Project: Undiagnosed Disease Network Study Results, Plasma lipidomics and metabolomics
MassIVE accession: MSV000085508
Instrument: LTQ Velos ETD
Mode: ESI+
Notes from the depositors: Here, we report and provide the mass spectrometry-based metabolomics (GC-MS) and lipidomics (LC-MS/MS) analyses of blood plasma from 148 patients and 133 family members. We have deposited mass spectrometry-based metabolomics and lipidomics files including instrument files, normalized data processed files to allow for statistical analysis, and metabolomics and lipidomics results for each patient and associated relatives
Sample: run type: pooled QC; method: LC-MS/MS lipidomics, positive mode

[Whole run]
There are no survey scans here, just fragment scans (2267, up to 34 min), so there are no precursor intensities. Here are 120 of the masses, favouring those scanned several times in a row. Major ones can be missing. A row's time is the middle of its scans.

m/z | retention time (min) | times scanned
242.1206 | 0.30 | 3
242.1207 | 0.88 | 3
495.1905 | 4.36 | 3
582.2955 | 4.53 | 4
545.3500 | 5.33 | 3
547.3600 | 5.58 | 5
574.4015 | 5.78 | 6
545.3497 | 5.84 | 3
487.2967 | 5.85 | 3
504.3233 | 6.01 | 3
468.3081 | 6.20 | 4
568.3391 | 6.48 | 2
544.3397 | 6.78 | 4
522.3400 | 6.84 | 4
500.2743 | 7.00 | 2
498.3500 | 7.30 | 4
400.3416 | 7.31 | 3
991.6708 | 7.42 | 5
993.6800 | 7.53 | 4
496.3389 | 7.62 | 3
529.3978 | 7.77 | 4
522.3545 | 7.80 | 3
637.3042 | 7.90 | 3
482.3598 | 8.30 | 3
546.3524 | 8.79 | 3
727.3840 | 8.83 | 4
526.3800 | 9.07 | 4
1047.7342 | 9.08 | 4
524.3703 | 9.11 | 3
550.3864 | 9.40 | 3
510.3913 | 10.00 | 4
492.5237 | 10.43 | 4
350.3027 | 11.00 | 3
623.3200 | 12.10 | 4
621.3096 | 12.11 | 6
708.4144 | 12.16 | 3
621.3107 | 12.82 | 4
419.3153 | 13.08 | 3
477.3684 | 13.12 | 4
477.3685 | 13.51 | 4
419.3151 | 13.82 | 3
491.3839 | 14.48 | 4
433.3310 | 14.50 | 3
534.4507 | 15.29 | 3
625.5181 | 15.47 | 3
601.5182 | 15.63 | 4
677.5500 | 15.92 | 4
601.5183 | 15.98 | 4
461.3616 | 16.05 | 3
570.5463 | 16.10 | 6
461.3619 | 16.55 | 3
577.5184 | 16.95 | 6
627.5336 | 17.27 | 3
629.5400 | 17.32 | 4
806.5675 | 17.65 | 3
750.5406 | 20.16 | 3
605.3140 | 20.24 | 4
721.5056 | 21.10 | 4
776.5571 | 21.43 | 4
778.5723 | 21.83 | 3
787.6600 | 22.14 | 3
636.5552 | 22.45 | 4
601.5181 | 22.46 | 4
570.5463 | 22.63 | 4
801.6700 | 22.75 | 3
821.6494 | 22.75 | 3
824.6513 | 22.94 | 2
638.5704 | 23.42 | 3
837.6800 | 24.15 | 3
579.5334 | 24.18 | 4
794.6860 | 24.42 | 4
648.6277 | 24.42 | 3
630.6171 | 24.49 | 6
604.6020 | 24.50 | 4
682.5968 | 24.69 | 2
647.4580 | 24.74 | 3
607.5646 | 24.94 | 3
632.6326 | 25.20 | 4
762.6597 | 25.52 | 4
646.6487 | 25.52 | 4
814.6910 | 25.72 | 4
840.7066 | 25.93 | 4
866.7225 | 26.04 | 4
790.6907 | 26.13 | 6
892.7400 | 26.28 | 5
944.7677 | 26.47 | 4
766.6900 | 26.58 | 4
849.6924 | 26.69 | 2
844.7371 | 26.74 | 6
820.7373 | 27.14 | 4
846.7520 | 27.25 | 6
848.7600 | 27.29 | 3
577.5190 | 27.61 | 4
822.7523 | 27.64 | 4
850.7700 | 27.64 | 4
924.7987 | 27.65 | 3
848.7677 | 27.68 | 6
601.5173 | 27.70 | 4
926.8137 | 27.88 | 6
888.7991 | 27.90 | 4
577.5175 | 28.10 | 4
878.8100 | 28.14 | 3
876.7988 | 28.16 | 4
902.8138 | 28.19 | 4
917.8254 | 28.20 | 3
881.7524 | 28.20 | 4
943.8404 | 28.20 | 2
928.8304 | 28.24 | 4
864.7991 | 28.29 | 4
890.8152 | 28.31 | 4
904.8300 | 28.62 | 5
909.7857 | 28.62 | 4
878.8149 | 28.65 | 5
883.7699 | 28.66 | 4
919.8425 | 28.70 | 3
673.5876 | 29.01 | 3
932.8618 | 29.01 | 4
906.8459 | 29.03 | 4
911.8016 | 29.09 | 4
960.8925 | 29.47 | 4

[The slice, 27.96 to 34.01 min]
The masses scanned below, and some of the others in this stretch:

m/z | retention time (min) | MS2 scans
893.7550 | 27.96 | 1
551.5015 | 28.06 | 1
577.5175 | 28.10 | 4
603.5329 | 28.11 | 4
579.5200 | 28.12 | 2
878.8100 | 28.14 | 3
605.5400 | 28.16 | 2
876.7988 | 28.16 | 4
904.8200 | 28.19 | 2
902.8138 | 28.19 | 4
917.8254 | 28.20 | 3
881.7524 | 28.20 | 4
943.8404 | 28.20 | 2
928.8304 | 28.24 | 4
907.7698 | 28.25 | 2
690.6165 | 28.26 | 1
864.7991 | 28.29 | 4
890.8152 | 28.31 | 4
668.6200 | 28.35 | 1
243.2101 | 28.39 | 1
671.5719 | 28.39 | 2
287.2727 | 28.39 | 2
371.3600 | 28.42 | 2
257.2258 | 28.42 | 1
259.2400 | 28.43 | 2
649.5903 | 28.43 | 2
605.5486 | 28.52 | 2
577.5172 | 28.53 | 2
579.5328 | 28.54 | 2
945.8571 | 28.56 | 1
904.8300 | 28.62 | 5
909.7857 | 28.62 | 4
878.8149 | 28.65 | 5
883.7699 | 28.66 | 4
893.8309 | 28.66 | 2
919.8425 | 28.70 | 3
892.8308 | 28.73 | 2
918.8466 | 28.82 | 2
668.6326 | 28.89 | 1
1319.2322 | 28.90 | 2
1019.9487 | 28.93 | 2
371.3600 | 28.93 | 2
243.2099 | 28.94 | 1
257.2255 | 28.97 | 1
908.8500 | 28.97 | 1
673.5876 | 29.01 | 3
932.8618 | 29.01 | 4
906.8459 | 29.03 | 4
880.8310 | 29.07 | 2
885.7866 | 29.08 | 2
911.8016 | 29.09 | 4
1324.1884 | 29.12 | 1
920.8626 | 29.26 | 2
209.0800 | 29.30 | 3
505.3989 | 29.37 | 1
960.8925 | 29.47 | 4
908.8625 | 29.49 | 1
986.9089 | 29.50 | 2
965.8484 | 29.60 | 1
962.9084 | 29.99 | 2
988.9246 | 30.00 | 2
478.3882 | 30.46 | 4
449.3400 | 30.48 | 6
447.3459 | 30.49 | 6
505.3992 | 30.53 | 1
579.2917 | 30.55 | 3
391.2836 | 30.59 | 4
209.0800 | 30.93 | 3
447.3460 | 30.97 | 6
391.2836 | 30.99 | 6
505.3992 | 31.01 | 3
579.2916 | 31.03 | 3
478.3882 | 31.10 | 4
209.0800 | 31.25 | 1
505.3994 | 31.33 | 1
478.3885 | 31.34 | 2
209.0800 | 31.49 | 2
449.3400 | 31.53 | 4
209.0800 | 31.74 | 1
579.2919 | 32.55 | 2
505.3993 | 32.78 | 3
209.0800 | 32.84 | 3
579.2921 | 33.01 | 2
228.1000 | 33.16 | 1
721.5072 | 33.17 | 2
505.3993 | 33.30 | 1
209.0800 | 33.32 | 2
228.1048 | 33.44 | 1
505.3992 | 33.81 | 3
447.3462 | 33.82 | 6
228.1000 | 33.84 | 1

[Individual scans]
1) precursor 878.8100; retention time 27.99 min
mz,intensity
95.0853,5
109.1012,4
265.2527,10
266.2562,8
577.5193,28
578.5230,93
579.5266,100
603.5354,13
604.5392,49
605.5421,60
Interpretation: Best ion formula, uncertain: C55H106NO6+. What was isolated is the M+2 isotope of that ion.

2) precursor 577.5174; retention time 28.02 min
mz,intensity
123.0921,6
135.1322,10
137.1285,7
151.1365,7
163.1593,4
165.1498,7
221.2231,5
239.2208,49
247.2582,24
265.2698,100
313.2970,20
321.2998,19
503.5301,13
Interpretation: Ion formula C37H69O4+; adduct and structure open. This scan alone may not settle the call. Much of the strong signal is not assigned to this ion.

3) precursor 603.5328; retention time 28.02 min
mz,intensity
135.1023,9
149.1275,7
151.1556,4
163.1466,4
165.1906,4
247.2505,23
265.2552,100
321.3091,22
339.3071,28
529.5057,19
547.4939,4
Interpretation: Best ion formula, uncertain: C39H71O4+.

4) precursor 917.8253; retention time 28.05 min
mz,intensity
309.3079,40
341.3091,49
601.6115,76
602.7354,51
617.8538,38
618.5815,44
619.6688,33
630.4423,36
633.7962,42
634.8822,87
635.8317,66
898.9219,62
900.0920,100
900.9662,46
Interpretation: Best ion formula, uncertain: C57H109N2O6+. This scan alone may not settle the call.

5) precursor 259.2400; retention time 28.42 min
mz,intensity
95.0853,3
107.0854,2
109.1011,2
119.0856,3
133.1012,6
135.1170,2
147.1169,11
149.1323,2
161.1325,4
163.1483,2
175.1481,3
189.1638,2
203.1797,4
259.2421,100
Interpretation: Fragments with one fitting formula: 149.1323 C11H17+, 109.1011 C8H13+, 107.0854 C8H11+, 95.0853 C7H11+. No formula scored well. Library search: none.

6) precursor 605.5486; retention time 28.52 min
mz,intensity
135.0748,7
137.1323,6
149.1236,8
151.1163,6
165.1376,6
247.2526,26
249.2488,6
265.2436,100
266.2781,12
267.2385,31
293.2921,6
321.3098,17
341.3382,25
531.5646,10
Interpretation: Ion formula C39H73O4+; adduct and structure open. This scan alone may not settle the call.

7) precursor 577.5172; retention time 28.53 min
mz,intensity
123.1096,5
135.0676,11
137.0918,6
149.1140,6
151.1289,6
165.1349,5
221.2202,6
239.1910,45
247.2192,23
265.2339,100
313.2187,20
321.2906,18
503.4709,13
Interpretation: Ion formula C37H69O4+; adduct and structure open. This scan alone may not settle the call.

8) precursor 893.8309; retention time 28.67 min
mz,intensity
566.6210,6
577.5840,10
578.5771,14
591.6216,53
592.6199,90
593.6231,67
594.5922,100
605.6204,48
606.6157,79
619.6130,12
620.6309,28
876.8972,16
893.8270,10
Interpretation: Best ion formula, uncertain: C56H110NO6+. What was isolated is the M+1 isotope of that ion.

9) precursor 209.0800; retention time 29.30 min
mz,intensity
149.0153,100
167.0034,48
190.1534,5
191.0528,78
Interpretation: Best ion formula, uncertain: C11H13O4+. This scan alone may not settle the call. Much of the strong signal is not assigned to this ion.

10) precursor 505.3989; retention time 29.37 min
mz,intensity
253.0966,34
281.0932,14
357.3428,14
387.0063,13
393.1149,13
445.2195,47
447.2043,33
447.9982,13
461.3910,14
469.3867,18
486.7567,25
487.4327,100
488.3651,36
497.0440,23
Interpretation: Best ion formula, uncertain: C30H53N2O4+.

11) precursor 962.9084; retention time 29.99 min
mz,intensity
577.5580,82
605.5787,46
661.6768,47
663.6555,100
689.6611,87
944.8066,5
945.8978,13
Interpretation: Ion formula C61H120NO6+; adduct and structure open. This scan alone may not settle the call.

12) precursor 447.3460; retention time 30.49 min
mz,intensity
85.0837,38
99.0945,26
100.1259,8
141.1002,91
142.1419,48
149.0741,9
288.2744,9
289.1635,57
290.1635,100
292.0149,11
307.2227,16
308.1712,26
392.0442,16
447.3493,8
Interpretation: Best ion formula, uncertain: C28H47O4+. This scan alone may not settle the call. Much of the strong signal is not assigned to this ion.

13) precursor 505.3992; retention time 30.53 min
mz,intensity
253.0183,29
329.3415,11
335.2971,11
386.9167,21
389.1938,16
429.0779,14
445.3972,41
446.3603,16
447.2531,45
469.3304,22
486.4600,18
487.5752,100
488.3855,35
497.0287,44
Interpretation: Best ion formula, uncertain: C30H53N2O4+. This scan alone may not settle the call.

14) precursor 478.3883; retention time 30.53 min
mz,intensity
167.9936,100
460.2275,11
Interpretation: Best ion formula, uncertain: C29H52NO4+. This scan alone may not settle the call. Much of the strong signal is not assigned to this ion.

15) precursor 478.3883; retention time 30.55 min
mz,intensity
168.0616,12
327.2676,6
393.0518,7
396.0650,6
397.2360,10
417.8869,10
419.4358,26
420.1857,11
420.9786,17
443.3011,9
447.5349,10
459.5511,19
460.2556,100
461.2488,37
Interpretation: Best ion formula, uncertain: C29H52NO4+. This scan alone may not settle the call. Much of the strong signal is not assigned to this ion.

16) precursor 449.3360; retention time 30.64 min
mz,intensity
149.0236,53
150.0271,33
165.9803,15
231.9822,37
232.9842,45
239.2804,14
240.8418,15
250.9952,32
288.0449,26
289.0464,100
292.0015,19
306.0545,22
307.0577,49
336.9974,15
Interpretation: Best ion formula, uncertain: C26H45N2O4+. This scan alone may not settle the call.

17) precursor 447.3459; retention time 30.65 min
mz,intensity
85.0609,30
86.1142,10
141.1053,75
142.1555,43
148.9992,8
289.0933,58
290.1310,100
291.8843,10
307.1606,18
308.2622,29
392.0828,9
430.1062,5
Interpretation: Best ion formula, uncertain: C28H47O4+. Much of the strong signal is not assigned to this ion.

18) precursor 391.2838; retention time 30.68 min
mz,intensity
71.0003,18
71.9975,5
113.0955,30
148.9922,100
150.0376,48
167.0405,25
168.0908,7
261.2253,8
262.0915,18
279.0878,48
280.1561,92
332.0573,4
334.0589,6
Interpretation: Best ion formula, uncertain: C24H39O4+. This scan alone may not settle the call. Much of the strong signal is not assigned to this ion.

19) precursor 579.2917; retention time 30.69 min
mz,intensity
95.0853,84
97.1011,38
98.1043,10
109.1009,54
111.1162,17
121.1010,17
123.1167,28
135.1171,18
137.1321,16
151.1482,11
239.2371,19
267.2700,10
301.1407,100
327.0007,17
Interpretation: Best ion formula, uncertain: C32H44NaO8+. This ion alone may not settle the call.
Peak assignments: 95.0853 C7H11+ | 97.1011 C7H13+ | 109.1009 C8H13+ | 111.1162 C8H15+ | 121.1010 C9H13+ | 123.1167 C9H15+ | 135.1171 C10H15+ | 137.1321 C10H17+ | 151.1482 C11H19+ | 239.2371 C16H31O+ | 301.1407 C16H22NaO4+

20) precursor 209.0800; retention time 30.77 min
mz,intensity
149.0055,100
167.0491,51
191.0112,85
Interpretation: Best ion formula, uncertain: C11H13O4+. This scan alone may not settle the call. Much of the strong signal is not assigned to this ion.

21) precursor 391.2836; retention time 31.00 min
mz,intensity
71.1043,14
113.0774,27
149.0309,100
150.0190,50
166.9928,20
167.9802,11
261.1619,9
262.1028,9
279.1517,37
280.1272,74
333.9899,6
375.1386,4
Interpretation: Ion formula C24H39O4+; adduct and structure open. This scan alone may not settle the call. Much of the strong signal is not assigned to this ion.

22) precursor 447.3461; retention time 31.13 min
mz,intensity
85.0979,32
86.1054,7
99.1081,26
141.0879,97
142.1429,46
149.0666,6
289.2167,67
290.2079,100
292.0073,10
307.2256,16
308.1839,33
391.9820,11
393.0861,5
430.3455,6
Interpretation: Best ion formula, uncertain: C28H47O4+. Much of the strong signal is not assigned to this ion.

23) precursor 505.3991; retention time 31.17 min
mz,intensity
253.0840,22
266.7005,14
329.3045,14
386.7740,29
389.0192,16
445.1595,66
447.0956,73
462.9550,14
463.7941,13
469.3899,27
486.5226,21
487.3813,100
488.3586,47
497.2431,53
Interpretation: Best ion formula, uncertain: C30H53N2O4+. This scan alone may not settle the call.

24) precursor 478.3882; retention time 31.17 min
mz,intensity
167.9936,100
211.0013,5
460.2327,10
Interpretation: Best ion formula, uncertain: C29H52NO4+. This scan alone may not settle the call. Much of the strong signal is not assigned to this ion.

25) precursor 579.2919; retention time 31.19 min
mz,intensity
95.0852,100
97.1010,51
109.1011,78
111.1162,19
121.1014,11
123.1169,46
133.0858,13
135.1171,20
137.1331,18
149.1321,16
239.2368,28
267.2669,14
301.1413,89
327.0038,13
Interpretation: Best ion formula, uncertain: C32H44NaO8+. This ion alone may not settle the call.
Peak assignments: 95.0852 C7H11+ | 97.1010 C7H13+ | 109.1011 C8H13+ | 111.1162 C8H15+ | 121.1014 C9H13+ | 123.1169 C9H15+ | 135.1171 C10H15+ | 137.1331 C10H17+ | 149.1321 C11H17+ | 239.2368 C16H31O+ | 301.1413 C16H22NaO4+

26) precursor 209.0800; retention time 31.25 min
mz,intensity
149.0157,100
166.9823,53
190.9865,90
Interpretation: Best ion formula, uncertain: C11H13O4+. This scan alone may not settle the call. Much of the strong signal is not assigned to this ion.

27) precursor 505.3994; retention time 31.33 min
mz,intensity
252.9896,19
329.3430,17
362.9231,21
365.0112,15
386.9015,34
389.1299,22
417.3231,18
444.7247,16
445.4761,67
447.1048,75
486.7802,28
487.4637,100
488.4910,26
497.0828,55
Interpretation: Best ion formula, uncertain: C30H53N2O4+. This scan alone may not settle the call. Much of the strong signal is not assigned to this ion.

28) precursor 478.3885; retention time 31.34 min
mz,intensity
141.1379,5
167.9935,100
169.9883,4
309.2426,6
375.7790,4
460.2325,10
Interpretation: Best ion formula, uncertain: C29H52NO4+. This scan alone may not settle the call. Much of the strong signal is not assigned to this ion.

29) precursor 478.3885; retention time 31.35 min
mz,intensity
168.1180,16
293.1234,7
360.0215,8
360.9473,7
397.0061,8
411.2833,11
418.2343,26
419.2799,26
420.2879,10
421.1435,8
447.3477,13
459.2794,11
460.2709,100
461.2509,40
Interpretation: Best ion formula, uncertain: C29H52NO4+. Much of the strong signal is not assigned to this ion.

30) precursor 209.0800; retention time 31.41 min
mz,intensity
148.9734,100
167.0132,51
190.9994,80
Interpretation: Ion formula C11H13O4+; adduct and structure open. This scan alone may not settle the call. Much of the strong signal is not assigned to this ion.

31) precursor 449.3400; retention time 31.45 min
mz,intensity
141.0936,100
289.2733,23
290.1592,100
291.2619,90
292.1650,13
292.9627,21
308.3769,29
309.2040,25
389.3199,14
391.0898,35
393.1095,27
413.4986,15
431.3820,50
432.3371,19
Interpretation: Neutral losses: C2H4O2 to 389.3199. No formula scored well. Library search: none.

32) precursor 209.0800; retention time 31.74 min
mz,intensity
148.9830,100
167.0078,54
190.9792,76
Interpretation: Best ion formula, uncertain: C11H13O4+. This scan alone may not settle the call. Much of the strong signal is not assigned to this ion.

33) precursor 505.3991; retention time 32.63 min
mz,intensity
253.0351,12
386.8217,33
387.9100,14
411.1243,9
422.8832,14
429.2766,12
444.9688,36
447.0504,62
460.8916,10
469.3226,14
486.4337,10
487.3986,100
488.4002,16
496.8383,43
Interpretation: Best ion formula, uncertain: C30H53N2O4+. This scan alone may not settle the call. Much of the strong signal is not assigned to this ion.

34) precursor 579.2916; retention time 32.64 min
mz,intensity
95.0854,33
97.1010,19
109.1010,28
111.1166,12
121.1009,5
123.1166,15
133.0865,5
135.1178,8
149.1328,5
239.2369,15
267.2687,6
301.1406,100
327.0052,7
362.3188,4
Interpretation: Best ion formula, uncertain: C32H44NaO8+.
Peak assignments: 95.0854 C7H11+ | 97.1010 C7H13+ | 109.1010 C8H13+ | 111.1166 C8H15+ | 121.1009 C9H13+ | 123.1166 C9H15+ | 149.1328 C11H17+ | 239.2369 C16H31O+ | 267.2687 C18H35O+ | 301.1406 C16H22NaO4+

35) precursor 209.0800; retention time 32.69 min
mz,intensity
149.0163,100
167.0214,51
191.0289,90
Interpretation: Best ion formula, uncertain: C11H13O4+. This scan alone may not settle the call. Much of the strong signal is not assigned to this ion.

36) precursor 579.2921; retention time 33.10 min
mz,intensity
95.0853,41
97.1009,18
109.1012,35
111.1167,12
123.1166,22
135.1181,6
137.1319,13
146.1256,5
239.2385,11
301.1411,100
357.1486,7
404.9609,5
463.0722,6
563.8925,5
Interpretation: Best ion formula, uncertain: C32H44NaO8+.
Peak assignments: 95.0853 C7H11+ | 97.1009 C7H13+ | 109.1012 C8H13+ | 111.1167 C8H15+ | 123.1166 C9H15+ | 137.1319 C10H17+ | 301.1411 C16H22NaO4+

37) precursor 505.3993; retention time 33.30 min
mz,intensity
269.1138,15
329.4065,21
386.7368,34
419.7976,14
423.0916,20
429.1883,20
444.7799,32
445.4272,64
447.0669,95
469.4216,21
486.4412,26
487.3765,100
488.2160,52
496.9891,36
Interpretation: Best ion formula, uncertain: C30H53N2O4+. This scan alone may not settle the call. Much of the strong signal is not assigned to this ion.

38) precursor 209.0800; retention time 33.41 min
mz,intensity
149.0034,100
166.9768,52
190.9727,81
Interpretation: Best ion formula, uncertain: C11H13O4+. This scan alone may not settle the call. Much of the strong signal is not assigned to this ion.

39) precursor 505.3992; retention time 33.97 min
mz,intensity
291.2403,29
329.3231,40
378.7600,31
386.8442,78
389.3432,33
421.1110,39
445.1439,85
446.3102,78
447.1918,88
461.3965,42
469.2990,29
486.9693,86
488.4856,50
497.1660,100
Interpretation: Best ion formula, uncertain: C30H53N2O4+. This scan alone may not settle the call.

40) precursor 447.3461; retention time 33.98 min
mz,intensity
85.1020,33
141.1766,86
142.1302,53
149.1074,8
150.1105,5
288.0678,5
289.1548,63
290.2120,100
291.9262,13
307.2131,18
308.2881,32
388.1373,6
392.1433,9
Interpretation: Best ion formula, uncertain: C28H47O4+. Much of the strong signal is not assigned to this ion.

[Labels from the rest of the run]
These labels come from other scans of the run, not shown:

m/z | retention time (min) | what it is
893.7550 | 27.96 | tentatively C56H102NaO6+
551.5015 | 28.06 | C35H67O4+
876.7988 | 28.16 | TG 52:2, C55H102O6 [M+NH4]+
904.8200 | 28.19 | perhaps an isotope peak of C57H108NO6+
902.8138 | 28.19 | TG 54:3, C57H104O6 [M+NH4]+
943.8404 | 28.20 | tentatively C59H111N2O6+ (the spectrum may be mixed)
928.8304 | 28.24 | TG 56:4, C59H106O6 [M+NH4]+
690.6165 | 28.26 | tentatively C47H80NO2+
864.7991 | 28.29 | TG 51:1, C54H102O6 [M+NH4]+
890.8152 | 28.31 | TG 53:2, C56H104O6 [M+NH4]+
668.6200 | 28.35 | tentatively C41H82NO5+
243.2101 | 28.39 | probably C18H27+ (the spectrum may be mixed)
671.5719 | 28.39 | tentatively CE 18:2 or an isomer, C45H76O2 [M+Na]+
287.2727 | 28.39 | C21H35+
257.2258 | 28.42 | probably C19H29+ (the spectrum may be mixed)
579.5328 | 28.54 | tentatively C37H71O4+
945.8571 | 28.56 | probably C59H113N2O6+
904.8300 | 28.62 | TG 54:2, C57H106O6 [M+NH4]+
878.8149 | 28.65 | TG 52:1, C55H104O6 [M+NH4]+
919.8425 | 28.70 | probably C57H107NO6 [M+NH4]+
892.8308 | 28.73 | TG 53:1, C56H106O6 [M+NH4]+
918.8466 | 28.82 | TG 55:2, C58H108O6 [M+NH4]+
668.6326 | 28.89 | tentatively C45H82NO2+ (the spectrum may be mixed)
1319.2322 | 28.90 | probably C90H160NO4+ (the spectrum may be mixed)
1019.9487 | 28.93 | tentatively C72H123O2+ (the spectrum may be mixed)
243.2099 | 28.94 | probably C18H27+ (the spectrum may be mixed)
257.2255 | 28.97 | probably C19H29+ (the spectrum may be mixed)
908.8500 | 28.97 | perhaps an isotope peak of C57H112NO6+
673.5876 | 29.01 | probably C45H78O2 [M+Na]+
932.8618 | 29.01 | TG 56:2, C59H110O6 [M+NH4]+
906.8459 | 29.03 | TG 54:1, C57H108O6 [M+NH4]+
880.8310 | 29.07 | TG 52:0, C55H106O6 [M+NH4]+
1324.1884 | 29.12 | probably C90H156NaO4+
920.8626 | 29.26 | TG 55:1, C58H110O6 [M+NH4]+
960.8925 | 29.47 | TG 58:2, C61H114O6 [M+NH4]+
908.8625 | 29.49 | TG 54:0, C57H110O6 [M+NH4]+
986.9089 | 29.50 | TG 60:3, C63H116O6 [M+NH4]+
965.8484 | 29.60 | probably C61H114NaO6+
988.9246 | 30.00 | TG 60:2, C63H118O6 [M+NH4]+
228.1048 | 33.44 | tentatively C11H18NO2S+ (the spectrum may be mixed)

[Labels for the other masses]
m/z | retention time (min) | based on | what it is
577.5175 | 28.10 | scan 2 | probably C37H69O4+ (the spectrum may be mixed)
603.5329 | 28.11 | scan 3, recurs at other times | tentatively C39H71O4+ (perhaps background, or a peak's tail)
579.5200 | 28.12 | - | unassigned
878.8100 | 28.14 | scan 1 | perhaps an isotope peak of C55H106NO6+
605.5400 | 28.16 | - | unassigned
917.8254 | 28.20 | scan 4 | tentatively C57H109N2O6+
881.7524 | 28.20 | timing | probably [M+Na]+ of the molecule that gives 876.7988 (TG 52:2)
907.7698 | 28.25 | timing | probably [M+Na]+ of the molecule that gives 902.8138 (TG 54:3)
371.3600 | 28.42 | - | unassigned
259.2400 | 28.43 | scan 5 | unassigned
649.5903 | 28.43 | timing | probably [M+H]+ of the molecule that gives 671.5719 (tentatively CE 18:2 or an isomer)
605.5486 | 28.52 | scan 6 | probably C39H73O4+
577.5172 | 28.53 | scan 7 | probably C37H69O4+
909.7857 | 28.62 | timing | probably [M+Na]+ of the molecule that gives 904.8300 (TG 54:2)
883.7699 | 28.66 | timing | probably [M+Na]+ of the molecule that gives 878.8149 (TG 52:1)
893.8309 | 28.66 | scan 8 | perhaps an isotope peak of C56H110NO6+
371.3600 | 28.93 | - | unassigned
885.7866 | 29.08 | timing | probably [M+Na]+ of the molecule that gives 880.8310 (TG 52:0)
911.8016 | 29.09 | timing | probably [M+Na]+ of the molecule that gives 906.8459 (TG 54:1)
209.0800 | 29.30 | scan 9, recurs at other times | tentatively C11H13O4+ (the spectrum may be mixed) (perhaps background, or a peak's tail)
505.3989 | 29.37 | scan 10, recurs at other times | tentatively C30H53N2O4+ (perhaps background, or a peak's tail)
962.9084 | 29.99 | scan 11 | probably C61H120NO6+
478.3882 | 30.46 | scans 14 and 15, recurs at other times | tentatively C29H52NO4+ (the spectrum may be mixed) (perhaps background, or a peak's tail)
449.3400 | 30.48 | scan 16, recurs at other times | tentatively C26H45N2O4+ (perhaps background, or a peak's tail)
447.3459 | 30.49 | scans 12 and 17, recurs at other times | tentatively C28H47O4+ (the spectrum may be mixed) (perhaps background, or a peak's tail)
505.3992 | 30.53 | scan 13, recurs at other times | tentatively C30H53N2O4+ (perhaps background, or a peak's tail)
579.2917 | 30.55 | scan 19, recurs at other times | tentatively C32H44NaO8+ (perhaps background, or a peak's tail)
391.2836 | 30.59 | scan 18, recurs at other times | tentatively C24H39O4+ (the spectrum may be mixed) (perhaps background, or a peak's tail)
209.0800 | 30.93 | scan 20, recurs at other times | tentatively C11H13O4+ (the spectrum may be mixed) (perhaps background, or a peak's tail)
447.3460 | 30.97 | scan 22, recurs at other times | tentatively C28H47O4+ (the spectrum may be mixed) (perhaps background, or a peak's tail)
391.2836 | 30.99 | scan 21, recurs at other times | probably C24H39O4+ (the spectrum may be mixed) (perhaps background, or a peak's tail)
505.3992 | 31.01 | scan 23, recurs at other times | tentatively C30H53N2O4+ (perhaps background, or a peak's tail)
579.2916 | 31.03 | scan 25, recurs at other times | tentatively C32H44NaO8+ (perhaps background, or a peak's tail)
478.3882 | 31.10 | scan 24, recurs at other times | tentatively C29H52NO4+ (the spectrum may be mixed) (perhaps background, or a peak's tail)
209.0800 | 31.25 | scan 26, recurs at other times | tentatively C11H13O4+ (the spectrum may be mixed) (perhaps background, or a peak's tail)
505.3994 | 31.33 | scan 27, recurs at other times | tentatively C30H53N2O4+ (the spectrum may be mixed) (perhaps background, or a peak's tail)
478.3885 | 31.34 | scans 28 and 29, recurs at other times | tentatively C29H52NO4+ (the spectrum may be mixed) (perhaps background, or a peak's tail)
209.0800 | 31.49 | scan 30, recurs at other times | probably C11H13O4+ (the spectrum may be mixed) (perhaps background, or a peak's tail)
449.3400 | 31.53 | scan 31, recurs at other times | unassigned (perhaps background, or a peak's tail)
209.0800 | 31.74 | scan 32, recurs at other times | tentatively C11H13O4+ (the spectrum may be mixed) (perhaps background, or a peak's tail)
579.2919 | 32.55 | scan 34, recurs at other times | tentatively C32H44NaO8+ (perhaps background, or a peak's tail)
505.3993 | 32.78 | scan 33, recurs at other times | tentatively C30H53N2O4+ (the spectrum may be mixed) (perhaps background, or a peak's tail)
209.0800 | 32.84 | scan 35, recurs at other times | tentatively C11H13O4+ (the spectrum may be mixed) (perhaps background, or a peak's tail)
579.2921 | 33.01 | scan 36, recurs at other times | tentatively C32H44NaO8+ (perhaps background, or a peak's tail)
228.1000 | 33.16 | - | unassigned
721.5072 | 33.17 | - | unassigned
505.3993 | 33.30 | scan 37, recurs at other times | tentatively C30H53N2O4+ (the spectrum may be mixed) (perhaps background, or a peak's tail)
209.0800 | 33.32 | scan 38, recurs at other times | tentatively C11H13O4+ (the spectrum may be mixed) (perhaps background, or a peak's tail)
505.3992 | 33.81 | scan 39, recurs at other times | tentatively C30H53N2O4+ (perhaps background, or a peak's tail)
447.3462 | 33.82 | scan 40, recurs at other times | tentatively C28H47O4+ (the spectrum may be mixed) (perhaps background, or a peak's tail)
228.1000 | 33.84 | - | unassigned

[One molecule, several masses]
- At 28.16 min, 2 masses probably come from one molecule, TG 52:2 (C55H102O6): 876.7988 [M+NH4]+ and 881.7524 [M+Na]+.
- At 28.19 min, 2 masses probably come from one molecule, TG 54:3 (C57H104O6): 902.8138 [M+NH4]+ and 907.7698 [M+Na]+.
- At 28.39 min, 2 masses probably come from one molecule, tentatively CE 18:2 or an isomer (C45H76O2): 671.5719 [M+Na]+ and 649.5903 [M+H]+.
- At 28.62 min, 2 masses probably come from one molecule, TG 54:2 (C57H106O6): 904.8300 [M+NH4]+ and 909.7857 [M+Na]+.
- At 28.65 min, 2 masses probably come from one molecule, TG 52:1 (C55H104O6): 878.8149 [M+NH4]+ and 883.7699 [M+Na]+.
- At 29.03 min, 2 masses probably come from one molecule, TG 54:1 (C57H108O6): 906.8459 [M+NH4]+ and 911.8016 [M+Na]+.
- At 29.07 min, 2 masses probably come from one molecule, TG 52:0 (C55H106O6): 880.8310 [M+NH4]+ and 885.7866 [M+Na]+.